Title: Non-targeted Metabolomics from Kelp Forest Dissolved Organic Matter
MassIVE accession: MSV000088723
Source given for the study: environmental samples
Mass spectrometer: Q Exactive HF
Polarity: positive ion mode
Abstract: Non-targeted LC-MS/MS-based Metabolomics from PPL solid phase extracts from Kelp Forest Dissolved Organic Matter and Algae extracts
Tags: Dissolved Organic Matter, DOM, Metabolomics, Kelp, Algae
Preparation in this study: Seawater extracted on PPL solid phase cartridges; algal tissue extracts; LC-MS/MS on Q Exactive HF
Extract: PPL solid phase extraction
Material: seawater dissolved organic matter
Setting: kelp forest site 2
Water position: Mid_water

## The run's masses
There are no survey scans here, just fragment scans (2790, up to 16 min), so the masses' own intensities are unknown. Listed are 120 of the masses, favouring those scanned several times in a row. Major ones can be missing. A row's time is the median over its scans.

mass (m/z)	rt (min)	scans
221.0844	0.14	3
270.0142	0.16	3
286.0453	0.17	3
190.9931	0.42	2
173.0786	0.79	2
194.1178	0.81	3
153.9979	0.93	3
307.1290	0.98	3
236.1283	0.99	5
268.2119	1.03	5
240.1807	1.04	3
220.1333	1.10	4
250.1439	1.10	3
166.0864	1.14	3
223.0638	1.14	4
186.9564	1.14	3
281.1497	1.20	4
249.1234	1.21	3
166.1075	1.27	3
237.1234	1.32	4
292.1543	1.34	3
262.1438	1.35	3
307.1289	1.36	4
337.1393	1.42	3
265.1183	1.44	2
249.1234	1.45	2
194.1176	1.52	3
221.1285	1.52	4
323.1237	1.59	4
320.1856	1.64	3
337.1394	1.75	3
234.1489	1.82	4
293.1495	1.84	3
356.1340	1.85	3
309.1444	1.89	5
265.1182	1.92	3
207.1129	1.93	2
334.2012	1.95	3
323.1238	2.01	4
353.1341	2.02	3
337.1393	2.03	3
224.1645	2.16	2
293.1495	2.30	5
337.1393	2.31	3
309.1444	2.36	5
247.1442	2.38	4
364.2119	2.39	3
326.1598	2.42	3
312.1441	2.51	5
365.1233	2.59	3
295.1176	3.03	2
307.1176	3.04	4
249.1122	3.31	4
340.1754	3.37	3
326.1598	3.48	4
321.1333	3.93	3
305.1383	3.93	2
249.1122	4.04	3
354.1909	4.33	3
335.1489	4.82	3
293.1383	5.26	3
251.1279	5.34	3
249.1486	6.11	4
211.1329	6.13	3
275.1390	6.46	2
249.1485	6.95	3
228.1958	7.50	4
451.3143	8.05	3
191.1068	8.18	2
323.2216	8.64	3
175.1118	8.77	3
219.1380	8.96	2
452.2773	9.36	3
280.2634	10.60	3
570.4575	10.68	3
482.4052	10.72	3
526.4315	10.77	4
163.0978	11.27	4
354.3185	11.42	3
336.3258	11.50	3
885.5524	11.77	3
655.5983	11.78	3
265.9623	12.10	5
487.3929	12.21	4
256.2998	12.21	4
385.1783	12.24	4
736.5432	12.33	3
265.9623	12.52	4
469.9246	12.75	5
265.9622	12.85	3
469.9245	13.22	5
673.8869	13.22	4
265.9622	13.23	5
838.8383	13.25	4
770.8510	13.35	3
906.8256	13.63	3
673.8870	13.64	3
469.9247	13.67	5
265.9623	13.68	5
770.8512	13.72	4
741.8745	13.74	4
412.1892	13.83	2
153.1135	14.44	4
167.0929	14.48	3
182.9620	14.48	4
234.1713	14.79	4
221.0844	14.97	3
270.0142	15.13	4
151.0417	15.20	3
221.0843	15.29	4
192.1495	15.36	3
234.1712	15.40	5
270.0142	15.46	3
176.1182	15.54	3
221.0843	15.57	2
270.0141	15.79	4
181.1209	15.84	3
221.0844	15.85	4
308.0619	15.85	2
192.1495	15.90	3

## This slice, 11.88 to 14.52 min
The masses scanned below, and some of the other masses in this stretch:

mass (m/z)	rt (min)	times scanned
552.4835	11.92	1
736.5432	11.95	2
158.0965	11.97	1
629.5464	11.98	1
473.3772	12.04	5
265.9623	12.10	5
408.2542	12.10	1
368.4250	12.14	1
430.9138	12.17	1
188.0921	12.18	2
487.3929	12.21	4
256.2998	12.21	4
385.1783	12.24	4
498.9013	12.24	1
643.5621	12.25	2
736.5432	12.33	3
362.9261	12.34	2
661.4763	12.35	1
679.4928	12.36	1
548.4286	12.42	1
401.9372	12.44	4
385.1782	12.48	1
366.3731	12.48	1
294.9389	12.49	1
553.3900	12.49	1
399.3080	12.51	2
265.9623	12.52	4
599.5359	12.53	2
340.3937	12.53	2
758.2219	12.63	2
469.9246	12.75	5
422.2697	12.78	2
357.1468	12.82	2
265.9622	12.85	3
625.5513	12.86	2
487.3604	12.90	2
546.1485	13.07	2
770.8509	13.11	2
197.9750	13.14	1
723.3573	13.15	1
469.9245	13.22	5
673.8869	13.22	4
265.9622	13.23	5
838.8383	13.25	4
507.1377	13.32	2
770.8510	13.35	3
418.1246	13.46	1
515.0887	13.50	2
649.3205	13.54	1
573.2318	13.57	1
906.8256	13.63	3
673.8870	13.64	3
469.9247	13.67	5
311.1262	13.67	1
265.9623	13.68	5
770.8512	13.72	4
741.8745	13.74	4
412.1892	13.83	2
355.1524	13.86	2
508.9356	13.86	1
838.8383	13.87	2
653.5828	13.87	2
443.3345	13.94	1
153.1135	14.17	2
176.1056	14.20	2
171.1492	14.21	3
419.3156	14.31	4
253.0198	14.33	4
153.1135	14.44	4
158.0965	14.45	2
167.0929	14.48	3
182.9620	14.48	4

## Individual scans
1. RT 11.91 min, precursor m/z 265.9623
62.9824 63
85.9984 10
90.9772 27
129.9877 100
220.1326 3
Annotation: Reads as inorganic or metal-containing ion.

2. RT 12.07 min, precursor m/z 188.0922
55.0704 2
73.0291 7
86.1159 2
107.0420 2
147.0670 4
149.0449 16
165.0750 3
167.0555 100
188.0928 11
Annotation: Reads as siloxane background ion.

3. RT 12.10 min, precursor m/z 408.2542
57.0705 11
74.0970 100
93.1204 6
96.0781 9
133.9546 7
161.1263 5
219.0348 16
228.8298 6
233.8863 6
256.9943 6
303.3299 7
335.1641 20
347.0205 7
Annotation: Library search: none. No formula scored well. By mass alone: 74.0970 C4H12N+, 57.0705 C4H9+.

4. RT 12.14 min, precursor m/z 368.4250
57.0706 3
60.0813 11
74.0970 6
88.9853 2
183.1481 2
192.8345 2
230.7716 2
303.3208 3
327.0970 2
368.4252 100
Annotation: Tentative composition C25H54N+. Likely class: Organonitrogen compounds.
Candidates for C25H54N [M]+, with the chance of each:
  docosyl(trimethyl)azanium, CCCCCCCCCCCCCCCCCCCCCC[N+](C)(C)C 14%
  something else 86%
Peak assignments:
  57.0706 C4H9+
  60.0813 C3H10N+
  74.0970 C4H12N+
  368.4252 C25H54N+ (precursor)

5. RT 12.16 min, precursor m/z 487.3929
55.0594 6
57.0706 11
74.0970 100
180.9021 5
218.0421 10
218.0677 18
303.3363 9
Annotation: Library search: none. Candidate ion formulas, none certain: C27H55N2O3S+ 0.12. By mass alone: 74.0970 C4H12N+.

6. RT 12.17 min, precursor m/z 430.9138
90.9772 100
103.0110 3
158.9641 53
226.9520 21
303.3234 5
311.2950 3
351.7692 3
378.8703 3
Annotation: Reads as salt cluster ion.

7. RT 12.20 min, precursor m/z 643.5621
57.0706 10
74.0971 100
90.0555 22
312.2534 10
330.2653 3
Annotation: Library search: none. Candidate ion formulas, none certain: C37H75N2O6+ 0.90. If C37H75N2O6+: assigned ions: 312.2534 C18H34NO3+, 90.0555 C3H8NO2+, 74.0971 C4H12N+, 57.0706 C4H9+.

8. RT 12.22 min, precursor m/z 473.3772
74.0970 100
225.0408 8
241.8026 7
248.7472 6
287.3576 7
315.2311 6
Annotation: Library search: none. Candidate ion formulas, none certain: C26H53N2O3S+ 0.17. By mass alone: 74.0970 C4H12N+.

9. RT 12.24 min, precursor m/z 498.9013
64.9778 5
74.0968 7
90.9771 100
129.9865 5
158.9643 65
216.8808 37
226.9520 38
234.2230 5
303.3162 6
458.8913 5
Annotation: Reads as salt cluster ion.

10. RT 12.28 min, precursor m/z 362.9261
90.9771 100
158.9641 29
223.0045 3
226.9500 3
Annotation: Reads as salt cluster ion.

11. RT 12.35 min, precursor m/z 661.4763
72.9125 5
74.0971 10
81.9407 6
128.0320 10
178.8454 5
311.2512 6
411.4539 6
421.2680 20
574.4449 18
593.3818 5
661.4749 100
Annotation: Ion C36H66N2NaO7+, likely [M+Na]+ of C36H66N2O7; structure open. Likely class: Carboxylic acids and derivatives.
Candidates for C36H66N2O7 [M+Na]+, with the chance of each:
  CC(C)CCCCCCCC=CCCC(=O)OC(CCCCCCCCCCC(C)C)CC(=O)NCC(=O)NC(CO)C(=O)O 50%
  something else 50%
Peak assignments:
  74.0971 C4H12N+
  128.0320 C3H7NNaO3+
  421.2680 C21H38N2NaO5+
  574.4449 C33H61NNaO5+ loss of C3H5NO2
  661.4749 C36H66N2NaO7+ (precursor)

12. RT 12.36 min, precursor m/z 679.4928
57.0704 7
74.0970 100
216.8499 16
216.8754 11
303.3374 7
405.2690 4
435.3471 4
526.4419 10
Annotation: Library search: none. No formula scored well. By mass alone: 74.0970 C4H12N+, 57.0704 C4H9+.

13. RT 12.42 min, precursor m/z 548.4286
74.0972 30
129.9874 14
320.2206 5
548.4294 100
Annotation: Ion C31H59NNaO5+, likely [M+Na]+ of C31H59NO5; structure open. Likely class: Carboxylic acids and derivatives. This ion alone may not settle the call.
Peak assignments:
  74.0972 C4H12N+
  320.2206 C17H31NNaO3+
  548.4294 C31H59NNaO5+ (precursor)

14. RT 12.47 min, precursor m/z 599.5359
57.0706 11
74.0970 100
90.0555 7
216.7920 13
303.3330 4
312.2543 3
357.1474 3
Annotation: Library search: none. Candidate ion formulas, none certain: C35H71N2O5+ 0.55. If C35H71N2O5+: assigned ions: 90.0555 C3H8NO2+, 74.0970 C4H12N+, 57.0706 C4H9+.

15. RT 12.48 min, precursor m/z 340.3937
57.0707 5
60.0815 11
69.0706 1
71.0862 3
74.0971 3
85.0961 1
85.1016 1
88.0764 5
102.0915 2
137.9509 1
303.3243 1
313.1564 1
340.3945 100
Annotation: Tentative composition C23H50N+.
Peak assignments:
  57.0707 C4H9+
  60.0815 C3H10N+
  69.0706 C5H9+
  71.0862 C5H11+
  74.0971 C4H12N+
  85.1016 C6H13+
  340.3945 C23H50N+ (precursor)

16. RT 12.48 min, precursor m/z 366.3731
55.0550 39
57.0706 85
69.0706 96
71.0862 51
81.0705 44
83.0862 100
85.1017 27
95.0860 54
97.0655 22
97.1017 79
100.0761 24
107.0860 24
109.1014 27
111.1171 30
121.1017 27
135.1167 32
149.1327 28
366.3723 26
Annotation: Ion C24H48NO+, likely [M+H]+ of C24H47NO; structure open. Likely class: Fatty Acyls.
Peak assignments:
  55.0550 C4H7+
  57.0706 C4H9+
  69.0706 C5H9+
  71.0862 C5H11+
  81.0705 C6H9+
  83.0862 C6H11+
  85.1017 C6H13+
  95.0860 C7H11+
  97.0655 C6H9O+
  97.1017 C7H13+
  100.0761 C5H10NO+
  107.0860 C8H11+
  109.1014 C8H13+
  111.1171 C8H15+
  121.1017 C9H13+
  135.1167 C10H15+
  149.1327 C11H17+
  366.3723 C24H48NO+ (precursor)

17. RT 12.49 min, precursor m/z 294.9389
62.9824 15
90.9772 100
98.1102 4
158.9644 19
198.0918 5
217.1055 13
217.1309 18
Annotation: Reads as salt cluster ion.

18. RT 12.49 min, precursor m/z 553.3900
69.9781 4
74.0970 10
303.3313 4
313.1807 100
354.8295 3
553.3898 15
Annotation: Likely CCCCCCCCCCCCOC(=O)CCSCCC(=O)OCCCCCCC(O)CCCCC or a close isomer (C30H58O5S, [M+Na]+). Likely class: Carboxylic acids and derivatives. This ion alone may not settle the call.
Peak assignments:
  313.1807 C15H30NaO3S+
  553.3898 C30H58NaO5S+ (precursor)

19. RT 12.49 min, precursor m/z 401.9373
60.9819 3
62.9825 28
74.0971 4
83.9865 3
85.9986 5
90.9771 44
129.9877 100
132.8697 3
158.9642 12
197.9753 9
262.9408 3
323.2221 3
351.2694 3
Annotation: Reads as inorganic or metal-containing ion.

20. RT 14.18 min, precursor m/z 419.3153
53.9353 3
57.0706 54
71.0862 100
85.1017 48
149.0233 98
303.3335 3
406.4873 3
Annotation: Ion C26H43O4+, likely [M+H]+ of C26H42O4; structure open. Likely class: Benzene and substituted derivatives.
Peak assignments:
  57.0706 C4H9+
  71.0862 C5H11+
  85.1017 C6H13+
  149.0233 C8H5O3+

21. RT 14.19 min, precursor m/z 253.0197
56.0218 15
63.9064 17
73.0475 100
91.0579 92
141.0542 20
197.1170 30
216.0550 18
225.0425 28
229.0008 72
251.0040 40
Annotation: Likely iron adduct ion: FeC7H17O4S+.

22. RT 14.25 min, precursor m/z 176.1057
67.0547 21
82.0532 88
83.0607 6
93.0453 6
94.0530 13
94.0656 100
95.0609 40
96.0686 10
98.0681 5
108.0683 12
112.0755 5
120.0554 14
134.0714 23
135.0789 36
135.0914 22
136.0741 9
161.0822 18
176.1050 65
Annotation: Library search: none. No formula scored well. By mass alone: 161.0822 C8H9N4+, 134.0714 C7H8N3+, 94.0656 C6H8N+, 67.0547 C5H7+.

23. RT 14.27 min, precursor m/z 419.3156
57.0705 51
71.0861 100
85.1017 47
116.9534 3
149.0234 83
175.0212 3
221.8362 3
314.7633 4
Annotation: Ion C26H43O4+, likely [M+H]+ of C26H42O4; structure open. Likely class: Benzene and substituted derivatives.
Peak assignments:
  57.0705 C4H9+
  71.0861 C5H11+
  85.1017 C6H13+
  149.0234 C8H5O3+

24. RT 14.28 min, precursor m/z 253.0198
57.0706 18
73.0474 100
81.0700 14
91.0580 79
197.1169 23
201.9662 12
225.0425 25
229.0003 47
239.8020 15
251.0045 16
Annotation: Likely iron adduct ion: FeC7H17O4S+.

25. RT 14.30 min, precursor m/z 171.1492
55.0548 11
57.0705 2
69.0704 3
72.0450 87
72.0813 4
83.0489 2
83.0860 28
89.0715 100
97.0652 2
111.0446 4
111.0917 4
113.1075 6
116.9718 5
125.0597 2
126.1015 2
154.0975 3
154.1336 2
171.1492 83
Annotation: Ion C9H19N2O+, likely [M+H]+ of C9H18N2O; structure open.
Candidates for C9H18N2O [M+H]+, with the chance of each:
  3-Cyclohexyl-1,1-dimethylurea, CN(C)C(=O)NC1CCCCC1 15%
  something else 85%
Peak assignments:
  55.0548 C4H7+
  72.0450 C3H6NO+ loss of C6H13N
  72.0813 C4H10N+ loss of C5H9NO
  83.0860 C6H11+ loss of C3H8N2O
  89.0715 C3H9N2O+ loss of C6H10
  111.0917 C6H11N2+ loss of C3H8O
  113.1075 C6H13N2+ loss of C3H6O
  171.1492 C9H19N2O+ (precursor)

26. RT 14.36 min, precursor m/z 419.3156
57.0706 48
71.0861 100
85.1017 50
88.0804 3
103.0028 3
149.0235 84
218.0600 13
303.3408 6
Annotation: Ion C26H43O4+, likely [M+H]+ of C26H42O4; structure open. Likely class: Benzene and substituted derivatives.
Peak assignments:
  57.0706 C4H9+
  71.0861 C5H11+
  85.1017 C6H13+
  149.0235 C8H5O3+

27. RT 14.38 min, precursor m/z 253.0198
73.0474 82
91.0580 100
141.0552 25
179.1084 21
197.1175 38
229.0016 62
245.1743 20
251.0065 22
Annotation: Likely iron adduct ion: FeC7H17O4S+.

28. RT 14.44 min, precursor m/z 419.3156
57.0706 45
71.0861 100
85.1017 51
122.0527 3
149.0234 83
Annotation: Ion C26H43O4+, likely [M+H]+ of C26H42O4; structure open. Likely class: Benzene and substituted derivatives.
Peak assignments:
  57.0706 C4H9+
  71.0861 C5H11+
  85.1017 C6H13+
  149.0234 C8H5O3+

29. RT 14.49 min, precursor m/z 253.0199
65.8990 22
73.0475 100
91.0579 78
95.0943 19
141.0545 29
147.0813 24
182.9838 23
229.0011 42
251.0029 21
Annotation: Likely iron adduct ion: FeC7H17O4S+. A better scan would help confirm this.

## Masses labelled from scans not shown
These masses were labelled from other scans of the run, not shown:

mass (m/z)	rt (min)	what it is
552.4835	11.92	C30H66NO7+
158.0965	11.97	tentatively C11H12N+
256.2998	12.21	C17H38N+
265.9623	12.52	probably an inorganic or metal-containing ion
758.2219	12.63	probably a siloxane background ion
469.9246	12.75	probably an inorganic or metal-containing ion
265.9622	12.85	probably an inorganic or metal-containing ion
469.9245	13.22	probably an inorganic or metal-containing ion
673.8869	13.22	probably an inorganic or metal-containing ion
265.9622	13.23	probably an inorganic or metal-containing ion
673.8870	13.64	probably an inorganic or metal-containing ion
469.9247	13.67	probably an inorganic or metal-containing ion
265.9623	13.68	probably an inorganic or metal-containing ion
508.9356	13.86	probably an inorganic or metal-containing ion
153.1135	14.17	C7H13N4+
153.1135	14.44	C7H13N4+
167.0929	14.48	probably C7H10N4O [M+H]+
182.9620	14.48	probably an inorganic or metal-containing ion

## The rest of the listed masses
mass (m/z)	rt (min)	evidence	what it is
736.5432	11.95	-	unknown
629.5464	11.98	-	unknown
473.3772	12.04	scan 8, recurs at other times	unknown (perhaps background, or a peak's tail)
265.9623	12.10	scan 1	probably an inorganic or metal-containing ion
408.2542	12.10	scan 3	unknown
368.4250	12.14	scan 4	tentatively C25H54N+
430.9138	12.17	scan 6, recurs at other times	probably a salt cluster ion (perhaps background, or a peak's tail)
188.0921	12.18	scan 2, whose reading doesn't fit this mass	unknown
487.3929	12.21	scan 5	unknown
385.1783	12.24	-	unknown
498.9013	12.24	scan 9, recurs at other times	probably a salt cluster ion (perhaps background, or a peak's tail)
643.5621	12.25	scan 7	unknown
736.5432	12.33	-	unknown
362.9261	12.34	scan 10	probably a salt cluster ion
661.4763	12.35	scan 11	probably C36H66N2O7 [M+Na]+
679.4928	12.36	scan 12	unknown
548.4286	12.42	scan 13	probably C31H59NO5 [M+Na]+
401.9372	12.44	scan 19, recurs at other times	probably an inorganic or metal-containing ion (perhaps background, or a peak's tail)
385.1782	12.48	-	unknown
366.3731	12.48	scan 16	probably C24H47NO [M+H]+
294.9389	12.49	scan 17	probably a salt cluster ion
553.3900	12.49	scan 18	likely CCCCCCCCCCCCOC(=O)CCSCCC(=O)OCCCCCCC(O)CCCCC or an isomer, C30H58O5S [M+Na]+, usually a lab contaminant
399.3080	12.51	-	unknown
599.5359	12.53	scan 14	unknown
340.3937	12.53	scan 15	tentatively C23H50N+
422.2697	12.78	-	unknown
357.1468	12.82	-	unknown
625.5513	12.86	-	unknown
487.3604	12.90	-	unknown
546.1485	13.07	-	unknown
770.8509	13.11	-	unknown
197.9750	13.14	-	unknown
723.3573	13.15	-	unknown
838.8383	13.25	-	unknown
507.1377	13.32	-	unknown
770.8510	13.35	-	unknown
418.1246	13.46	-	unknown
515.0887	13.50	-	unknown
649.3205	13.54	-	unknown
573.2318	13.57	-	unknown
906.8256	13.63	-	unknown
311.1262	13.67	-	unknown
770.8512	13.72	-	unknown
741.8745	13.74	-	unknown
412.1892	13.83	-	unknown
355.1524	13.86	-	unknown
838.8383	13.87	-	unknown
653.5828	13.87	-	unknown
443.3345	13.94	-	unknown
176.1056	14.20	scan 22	unknown
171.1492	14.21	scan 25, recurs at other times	probably C9H18N2O [M+H]+ (perhaps background, or a peak's tail)
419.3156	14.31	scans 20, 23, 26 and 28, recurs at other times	probably C26H42O4 [M+H]+ (perhaps background, or a peak's tail)
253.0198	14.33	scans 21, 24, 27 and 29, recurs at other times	probably an iron adduct ion (perhaps background, or a peak's tail)
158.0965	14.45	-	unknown